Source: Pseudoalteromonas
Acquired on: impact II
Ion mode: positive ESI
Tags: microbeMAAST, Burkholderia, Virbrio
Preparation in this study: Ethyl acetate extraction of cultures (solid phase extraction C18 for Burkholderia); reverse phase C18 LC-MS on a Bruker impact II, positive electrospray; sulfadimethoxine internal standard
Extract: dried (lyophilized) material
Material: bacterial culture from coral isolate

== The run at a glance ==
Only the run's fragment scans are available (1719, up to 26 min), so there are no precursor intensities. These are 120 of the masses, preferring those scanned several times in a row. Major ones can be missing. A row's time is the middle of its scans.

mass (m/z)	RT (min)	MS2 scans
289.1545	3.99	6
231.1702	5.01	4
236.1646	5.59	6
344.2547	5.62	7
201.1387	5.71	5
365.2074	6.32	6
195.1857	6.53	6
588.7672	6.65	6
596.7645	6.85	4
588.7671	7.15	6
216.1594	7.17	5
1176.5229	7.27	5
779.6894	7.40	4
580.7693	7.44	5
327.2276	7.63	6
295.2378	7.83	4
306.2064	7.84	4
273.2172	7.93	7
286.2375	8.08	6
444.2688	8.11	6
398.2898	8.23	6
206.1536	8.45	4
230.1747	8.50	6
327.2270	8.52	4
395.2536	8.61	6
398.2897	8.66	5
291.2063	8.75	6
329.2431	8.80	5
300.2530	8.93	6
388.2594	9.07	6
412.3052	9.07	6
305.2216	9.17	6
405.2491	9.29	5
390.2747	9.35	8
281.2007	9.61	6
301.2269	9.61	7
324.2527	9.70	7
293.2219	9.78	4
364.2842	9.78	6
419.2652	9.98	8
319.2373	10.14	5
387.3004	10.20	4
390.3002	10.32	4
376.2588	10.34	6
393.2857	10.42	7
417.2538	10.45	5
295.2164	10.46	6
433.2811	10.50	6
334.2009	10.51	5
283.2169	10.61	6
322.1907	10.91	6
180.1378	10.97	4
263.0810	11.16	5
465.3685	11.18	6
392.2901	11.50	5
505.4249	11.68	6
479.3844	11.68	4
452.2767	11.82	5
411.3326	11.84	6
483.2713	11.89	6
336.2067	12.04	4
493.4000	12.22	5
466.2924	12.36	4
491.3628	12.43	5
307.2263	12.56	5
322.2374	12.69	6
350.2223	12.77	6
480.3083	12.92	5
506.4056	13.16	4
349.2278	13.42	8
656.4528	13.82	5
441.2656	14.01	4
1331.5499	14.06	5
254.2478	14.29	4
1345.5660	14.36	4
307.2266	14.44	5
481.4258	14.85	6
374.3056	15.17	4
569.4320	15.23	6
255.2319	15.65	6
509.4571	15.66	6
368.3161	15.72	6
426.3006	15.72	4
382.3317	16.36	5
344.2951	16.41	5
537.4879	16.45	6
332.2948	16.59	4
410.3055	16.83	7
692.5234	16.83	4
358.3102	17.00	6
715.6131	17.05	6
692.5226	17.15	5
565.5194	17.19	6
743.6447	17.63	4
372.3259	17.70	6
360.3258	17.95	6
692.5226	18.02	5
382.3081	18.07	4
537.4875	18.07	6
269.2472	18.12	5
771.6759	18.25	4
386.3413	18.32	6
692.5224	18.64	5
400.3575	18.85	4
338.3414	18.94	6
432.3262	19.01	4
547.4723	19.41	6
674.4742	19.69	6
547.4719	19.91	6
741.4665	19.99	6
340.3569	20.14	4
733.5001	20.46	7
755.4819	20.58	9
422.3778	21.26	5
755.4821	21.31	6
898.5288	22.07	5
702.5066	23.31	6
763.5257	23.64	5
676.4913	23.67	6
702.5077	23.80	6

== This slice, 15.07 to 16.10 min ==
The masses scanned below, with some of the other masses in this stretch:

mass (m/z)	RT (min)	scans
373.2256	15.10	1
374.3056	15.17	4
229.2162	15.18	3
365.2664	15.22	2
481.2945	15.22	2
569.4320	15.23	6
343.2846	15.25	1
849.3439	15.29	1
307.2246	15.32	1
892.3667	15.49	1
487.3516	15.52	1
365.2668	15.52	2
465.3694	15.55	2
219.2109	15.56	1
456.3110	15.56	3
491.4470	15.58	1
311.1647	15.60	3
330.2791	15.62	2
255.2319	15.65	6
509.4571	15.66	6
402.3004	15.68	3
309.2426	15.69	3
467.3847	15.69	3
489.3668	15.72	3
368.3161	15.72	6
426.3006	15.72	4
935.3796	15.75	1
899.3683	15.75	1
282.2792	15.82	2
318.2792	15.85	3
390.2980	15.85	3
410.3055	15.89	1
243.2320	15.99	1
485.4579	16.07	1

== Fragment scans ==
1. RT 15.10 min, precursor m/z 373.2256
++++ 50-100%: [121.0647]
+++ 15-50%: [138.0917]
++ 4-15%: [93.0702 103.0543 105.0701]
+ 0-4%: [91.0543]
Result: Low-mass fragments fit 138.0917 C8H12NO+, 105.0701 C8H9+, 103.0543 C8H7+, 93.0702 C7H9+. Tentative formulas, best first: C25H29N2O+ 0.25.

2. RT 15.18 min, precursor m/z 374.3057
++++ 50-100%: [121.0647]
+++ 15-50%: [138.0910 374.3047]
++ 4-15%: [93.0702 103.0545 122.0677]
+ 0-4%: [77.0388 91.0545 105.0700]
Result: Likely formula C24H39NO2 ([M+H]+, ion C24H40NO2+). Confidence 0.96. Class: Phenols.
Peak assignments: m/z 93.0702 C7H9+; m/z 103.0545 C8H7+; m/z 121.0647 C8H9O+; m/z 138.0910 C8H12NO+; m/z 374.3047 precursor

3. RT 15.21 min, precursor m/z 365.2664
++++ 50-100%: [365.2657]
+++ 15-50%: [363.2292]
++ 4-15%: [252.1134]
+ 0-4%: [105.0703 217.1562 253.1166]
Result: Best ion formula, uncertain: C20H38NaO4+. Another ion of the same compound would help confirm this.

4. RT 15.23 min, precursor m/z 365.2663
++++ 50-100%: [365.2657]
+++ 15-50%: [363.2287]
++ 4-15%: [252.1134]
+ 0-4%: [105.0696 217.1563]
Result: Best ion formula, uncertain: C20H38NaO4+. Another ion of the same compound would help confirm this.

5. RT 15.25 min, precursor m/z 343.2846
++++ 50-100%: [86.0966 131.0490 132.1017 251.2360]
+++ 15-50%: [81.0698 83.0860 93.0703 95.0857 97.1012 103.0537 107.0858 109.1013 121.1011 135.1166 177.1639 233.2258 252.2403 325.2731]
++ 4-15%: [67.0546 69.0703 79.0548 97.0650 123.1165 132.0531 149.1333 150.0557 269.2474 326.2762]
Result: Precursor loses H2O to 325.2731. Low-mass fragments fit 135.1166 C10H15+, 123.1165 C9H15+, 121.1011 C9H13+, 109.1013 C8H13+, 107.0858 C8H11+, 103.0537 C8H7+, 97.1012 C7H13+, 97.0650 C6H9O+, 95.0857 C7H11+, 93.0703 C7H9+, 86.0966 C5H12N+, 83.0860 C6H11+, 81.0698 C6H9+, 79.0548 C6H7+, 69.0703 C5H9+, 67.0546 C5H7+. Often a marker: 86.0966 (leucine or isoleucine immonium); isomers are possible.

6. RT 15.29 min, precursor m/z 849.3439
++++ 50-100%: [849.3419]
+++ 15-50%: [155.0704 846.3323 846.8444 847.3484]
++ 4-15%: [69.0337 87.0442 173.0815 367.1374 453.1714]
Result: Low-mass fragments fit 155.0704 C8H11O3+, 87.0442 C4H7O2+, 69.0337 C4H5O+.

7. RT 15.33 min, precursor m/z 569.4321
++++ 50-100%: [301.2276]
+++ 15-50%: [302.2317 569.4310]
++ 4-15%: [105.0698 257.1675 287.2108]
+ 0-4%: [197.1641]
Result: Low-mass fragments fit 105.0698 C8H9+. Tentative formulas, best first: C35H57N2O4+ 0.28.

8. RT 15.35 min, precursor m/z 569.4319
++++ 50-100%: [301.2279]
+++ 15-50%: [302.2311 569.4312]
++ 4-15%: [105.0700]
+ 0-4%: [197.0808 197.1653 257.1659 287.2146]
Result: Low-mass fragments fit 105.0700 C8H9+. Tentative formulas, best first: C35H57N2O4+ 0.45.

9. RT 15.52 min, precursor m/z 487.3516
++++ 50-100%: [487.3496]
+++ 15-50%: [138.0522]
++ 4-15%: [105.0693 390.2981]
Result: Best ion formula, uncertain: C27H48N2NaO4+. Confidence 0.74.
Peak assignments: m/z 105.0693 C8H9+; m/z 138.0522 C5H9NNaO2+; m/z 487.3496 precursor

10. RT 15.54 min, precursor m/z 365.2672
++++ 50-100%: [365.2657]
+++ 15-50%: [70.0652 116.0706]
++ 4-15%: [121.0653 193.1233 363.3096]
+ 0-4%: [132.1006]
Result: Low-mass fragments fit 121.0653 C8H9O+, 116.0706 C5H10NO2+, 70.0652 C4H8N+. Often a marker: 70.0652 (proline immonium); isomers are possible.

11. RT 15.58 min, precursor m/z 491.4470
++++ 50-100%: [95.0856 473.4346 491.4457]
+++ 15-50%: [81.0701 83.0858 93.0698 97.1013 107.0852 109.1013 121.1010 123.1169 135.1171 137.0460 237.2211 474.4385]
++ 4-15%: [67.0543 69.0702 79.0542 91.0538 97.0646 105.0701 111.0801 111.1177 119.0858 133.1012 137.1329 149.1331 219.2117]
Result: Tentatively the lipid FA 32:3;O (C32H58O3, [M+H]+). Confidence 0.72.
Peak assignments: m/z 67.0543 C5H7+; m/z 69.0702 C5H9+; m/z 79.0542 C6H7+; m/z 81.0701 C6H9+; m/z 83.0858 C6H11+; m/z 91.0538 C7H7+; m/z 93.0698 C7H9+; m/z 95.0856 C7H11+; m/z 97.0646 C6H9O+; m/z 97.1013 C7H13+; m/z 105.0701 C8H9+; m/z 107.0852 C8H11+; m/z 109.1013 C8H13+; m/z 111.0801 C7H11O+; m/z 111.1177 C8H15+; m/z 119.0858 C9H11+; m/z 121.1010 C9H13+; m/z 123.1169 C9H15+; m/z 133.1012 C10H13+; m/z 135.1171 C10H15+; m/z 137.1329 C10H17+; m/z 149.1331 C11H17+; m/z 219.2117 C16H27+; m/z 237.2211 C16H29O+; m/z 473.4346 C32H57O2+ (loss of H2O); m/z 491.4457 precursor

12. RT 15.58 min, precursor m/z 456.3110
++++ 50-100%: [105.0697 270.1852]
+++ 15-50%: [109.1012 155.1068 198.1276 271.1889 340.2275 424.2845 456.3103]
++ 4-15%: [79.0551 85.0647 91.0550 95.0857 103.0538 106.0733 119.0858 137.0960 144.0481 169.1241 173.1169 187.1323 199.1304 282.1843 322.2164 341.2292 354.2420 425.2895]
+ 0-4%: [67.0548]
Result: Likely formula C28H41NO4 ([M+H]+, ion C28H42NO4+). Confidence 0.81.
Peak assignments: m/z 79.0551 C6H7+; m/z 85.0647 C5H9O+; m/z 91.0550 C7H7+; m/z 95.0857 C7H11+; m/z 103.0538 C8H7+; m/z 105.0697 C8H9+; m/z 109.1012 C8H13+; m/z 119.0858 C9H11+; m/z 137.0960 C9H13O+; m/z 155.1068 C9H15O2+; m/z 173.1169 C9H17O3+; m/z 187.1323 C10H19O3+; m/z 198.1276 C14H16N+; m/z 270.1852 C18H24NO+; m/z 282.1843 C19H24NO+; m/z 322.2164 C22H28NO+; m/z 340.2275 C22H30NO2+; m/z 354.2420 C23H32NO2+; m/z 424.2845 C27H38NO3+ (loss of CH4O); m/z 456.3103 precursor

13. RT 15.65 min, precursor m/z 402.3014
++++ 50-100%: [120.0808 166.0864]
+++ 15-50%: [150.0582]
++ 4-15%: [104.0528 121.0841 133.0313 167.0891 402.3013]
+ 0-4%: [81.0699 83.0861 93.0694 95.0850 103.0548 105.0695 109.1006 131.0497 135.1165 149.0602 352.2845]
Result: Tentatively the lipid FA 16:1 amide of phenylalanine (C25H39NO3, [M+H]+). Confidence 0.53.
Peak assignments: m/z 120.0808 C8H10N+; m/z 166.0864 C9H12NO2+; m/z 402.3013 precursor

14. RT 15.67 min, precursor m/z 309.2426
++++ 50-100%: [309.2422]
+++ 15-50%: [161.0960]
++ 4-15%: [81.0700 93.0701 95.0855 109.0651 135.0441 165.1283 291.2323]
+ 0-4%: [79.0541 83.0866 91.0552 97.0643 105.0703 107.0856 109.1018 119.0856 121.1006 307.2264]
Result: Likely formula C19H32O3 ([M+H]+, ion C19H33O3+). Confidence 0.77.
Candidates for C19H32O3 [M+H]+, with the chance of each: 10-(3,4-dimethyl-5-propylfuran-2-yl)decanoic acid, CCCc1oc(CCCCCCCCCC(=O)O)c(C)c1C, p=13%; 9-(3,4-dimethyl-5-butylfuran-2-yl)-nonanoic acid, CCCCc1oc(CCCCCCCCC(=O)O)c(C)c1C, p=11%; CCCCCc1cc(C)c(CCCCCCCCC(=O)O)o1, p=8%; 8-(3,4-dimethyl-5-pentylfuran-2-yl)octanoic acid, CCCCCc1oc(CCCCCCCC(=O)O)c(C)c1C, p=3%; not listed, p=65%
Peak assignments: m/z 79.0541 C6H7+; m/z 81.0700 C6H9+; m/z 91.0552 C7H7+; m/z 93.0701 C7H9+; m/z 95.0855 C7H11+; m/z 97.0643 C6H9O+; m/z 105.0703 C8H9+; m/z 107.0856 C8H11+; m/z 109.0651 C7H9O+; m/z 109.1018 C8H13+; m/z 119.0856 C9H11+; m/z 121.1006 C9H13+; m/z 135.0441 C8H7O2+; m/z 161.0960 C11H13O+; m/z 165.1283 C11H17O+; m/z 291.2323 C19H31O2+ (loss of H2O); m/z 309.2422 precursor

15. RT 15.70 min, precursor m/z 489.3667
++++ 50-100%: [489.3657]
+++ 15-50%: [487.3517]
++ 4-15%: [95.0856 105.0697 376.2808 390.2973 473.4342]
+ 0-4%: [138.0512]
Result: Likely formula C27H50N2O4 ([M+Na]+, ion C27H50N2NaO4+).

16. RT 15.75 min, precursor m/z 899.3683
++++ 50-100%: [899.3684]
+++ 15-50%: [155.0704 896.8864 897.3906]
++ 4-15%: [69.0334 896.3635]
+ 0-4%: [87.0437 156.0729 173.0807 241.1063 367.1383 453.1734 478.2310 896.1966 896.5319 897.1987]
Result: Low-mass fragments fit 155.0704 C8H11O3+, 87.0437 C4H7O2+.

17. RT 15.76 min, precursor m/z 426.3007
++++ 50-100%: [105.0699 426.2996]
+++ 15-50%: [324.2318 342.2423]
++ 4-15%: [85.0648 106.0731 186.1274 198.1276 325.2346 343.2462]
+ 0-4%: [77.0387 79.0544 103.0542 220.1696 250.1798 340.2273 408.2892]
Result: The ion is C27H40NO3+. Confidence 0.99.
Peak assignments: m/z 85.0648 C5H9O+; m/z 103.0542 C8H7+; m/z 105.0699 C8H9+; m/z 186.1274 C13H16N+; m/z 198.1276 C14H16N+; m/z 220.1696 C14H22NO+; m/z 324.2318 C22H30NO+; m/z 342.2423 C22H32NO2+ (loss of C5H8O); m/z 408.2892 C27H38NO2+ (loss of H2O); m/z 426.2996 precursor

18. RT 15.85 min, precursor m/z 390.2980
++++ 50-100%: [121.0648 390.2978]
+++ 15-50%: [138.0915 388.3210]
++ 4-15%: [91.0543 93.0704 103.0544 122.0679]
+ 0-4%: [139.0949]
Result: Likely formula C24H39NO3 ([M+H]+, ion C24H40NO3+). Confidence 0.79.
Candidates for C24H39NO3 [M+H]+, with the chance of each: 4-(heptadecanoylamino)benzoic acid, CCCCCCCCCCCCCCCCC(=O)Nc1ccc(C(=O)O)cc1, p=25%; not listed, p=75%
Peak assignments: m/z 91.0543 C7H7+; m/z 93.0704 C7H9+; m/z 103.0544 C8H7+; m/z 121.0648 C8H9O+; m/z 138.0915 C8H12NO+; m/z 390.2978 precursor

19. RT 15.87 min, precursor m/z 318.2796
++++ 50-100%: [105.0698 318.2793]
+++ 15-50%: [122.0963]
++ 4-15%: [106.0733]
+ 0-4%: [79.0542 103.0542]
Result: The ion is C21H36NO+. Confidence 1.00. Class: Fatty Acyls.
Peak assignments: m/z 105.0698 C8H9+; m/z 122.0963 C8H12N+; m/z 318.2793 precursor

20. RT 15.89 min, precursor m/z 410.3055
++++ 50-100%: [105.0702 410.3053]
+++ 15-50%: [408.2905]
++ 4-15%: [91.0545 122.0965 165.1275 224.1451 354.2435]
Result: The ion is C27H40NO2+. Confidence 0.99.
Peak assignments: m/z 91.0545 C7H7+; m/z 105.0702 C8H9+; m/z 122.0965 C8H12N+; m/z 165.1275 C11H17O+; m/z 354.2435 C23H32NO2+ (loss of C4H8); m/z 410.3053 precursor

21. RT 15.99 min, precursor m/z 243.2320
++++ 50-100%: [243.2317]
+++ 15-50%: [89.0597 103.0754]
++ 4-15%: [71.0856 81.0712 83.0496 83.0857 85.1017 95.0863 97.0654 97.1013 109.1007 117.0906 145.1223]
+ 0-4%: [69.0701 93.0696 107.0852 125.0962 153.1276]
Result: Tentatively the lipid FA 15:0 (C15H30O2, [M+H]+). Confidence 0.65.
Peak assignments: m/z 69.0701 C5H9+; m/z 71.0856 C5H11+; m/z 83.0496 C5H7O+; m/z 83.0857 C6H11+; m/z 85.1017 C6H13+; m/z 93.0696 C7H9+; m/z 95.0863 C7H11+; m/z 97.0654 C6H9O+; m/z 97.1013 C7H13+; m/z 103.0754 C5H11O2+; m/z 107.0852 C8H11+; m/z 109.1007 C8H13+; m/z 117.0906 C6H13O2+; m/z 125.0962 C8H13O+; m/z 145.1223 C8H17O2+ (loss of C7H14); m/z 243.2317 precursor

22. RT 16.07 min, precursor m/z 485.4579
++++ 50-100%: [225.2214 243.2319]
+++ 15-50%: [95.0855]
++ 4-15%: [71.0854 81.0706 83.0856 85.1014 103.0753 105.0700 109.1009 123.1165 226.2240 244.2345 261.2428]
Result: Appears at about the same time as scan 21, and together they fit one molecule, C15H30O2, as [M+H]+ there and [2M+H]+ here. That would make the ion C30H61O4+.
Peak assignments: m/z 71.0854 C5H11+; m/z 81.0706 C6H9+; m/z 83.0856 C6H11+; m/z 85.1014 C6H13+; m/z 95.0855 C7H11+; m/z 103.0753 C5H11O2+; m/z 105.0700 C8H9+; m/z 109.1009 C8H13+; m/z 123.1165 C9H15+; m/z 225.2214 C15H29O+; m/z 243.2319 C15H31O2+; m/z 261.2428 C15H33O3+

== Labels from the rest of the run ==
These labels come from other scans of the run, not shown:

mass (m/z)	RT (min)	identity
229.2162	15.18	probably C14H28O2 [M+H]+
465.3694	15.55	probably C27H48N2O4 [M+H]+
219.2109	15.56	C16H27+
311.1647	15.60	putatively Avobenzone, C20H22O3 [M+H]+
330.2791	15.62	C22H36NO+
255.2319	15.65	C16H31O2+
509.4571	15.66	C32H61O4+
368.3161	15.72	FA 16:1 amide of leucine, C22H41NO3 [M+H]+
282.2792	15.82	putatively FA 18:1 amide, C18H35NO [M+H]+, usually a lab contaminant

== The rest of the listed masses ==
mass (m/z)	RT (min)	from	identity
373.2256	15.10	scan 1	unassigned
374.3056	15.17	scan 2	probably C24H39NO2 [M+H]+
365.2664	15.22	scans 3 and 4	tentatively C20H38NaO4+
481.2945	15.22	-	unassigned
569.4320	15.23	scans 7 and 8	unassigned
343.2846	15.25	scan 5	unassigned
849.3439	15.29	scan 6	unassigned
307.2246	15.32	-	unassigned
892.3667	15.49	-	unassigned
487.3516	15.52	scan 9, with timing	probably [M+Na]+ of the molecule that gives 465.3694 (C27H48N2O4)
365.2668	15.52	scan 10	unassigned
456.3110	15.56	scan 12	probably C28H41NO4 [M+H]+
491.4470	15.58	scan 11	tentatively FA 32:3;O, C32H58O3 [M+H]+
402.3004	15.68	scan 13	tentatively FA 16:1 amide of phenylalanine, C25H39NO3 [M+H]+
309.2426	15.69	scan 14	probably C19H32O3 [M+H]+
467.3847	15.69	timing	probably [M+H]+ of the molecule that gives 489.3668 (C27H50N2O4)
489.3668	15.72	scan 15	probably C27H50N2O4 [M+Na]+
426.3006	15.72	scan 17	C27H40NO3+
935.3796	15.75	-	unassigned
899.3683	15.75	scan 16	unassigned
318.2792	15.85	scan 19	C21H36NO+
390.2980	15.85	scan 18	probably C24H39NO3 [M+H]+
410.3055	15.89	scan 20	C27H40NO2+
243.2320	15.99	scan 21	tentatively FA 15:0, C15H30O2 [M+H]+
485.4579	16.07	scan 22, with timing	probably [2M+H]+ of the molecule that gives 243.2320 (tentatively FA 15:0)

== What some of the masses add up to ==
- At 15.55 min, 2 masses probably come from one molecule, C27H48N2O4: 465.3694 [M+H]+ and 487.3516 [M+Na]+.
- At 15.72 min, 2 masses probably come from one molecule, C27H50N2O4: 489.3668 [M+Na]+ and 467.3847 [M+H]+.
- At 15.99 min, 2 masses probably come from one molecule, tentatively FA 15:0 (C15H30O2): 243.2320 [M+H]+ and 485.4579 [2M+H]+.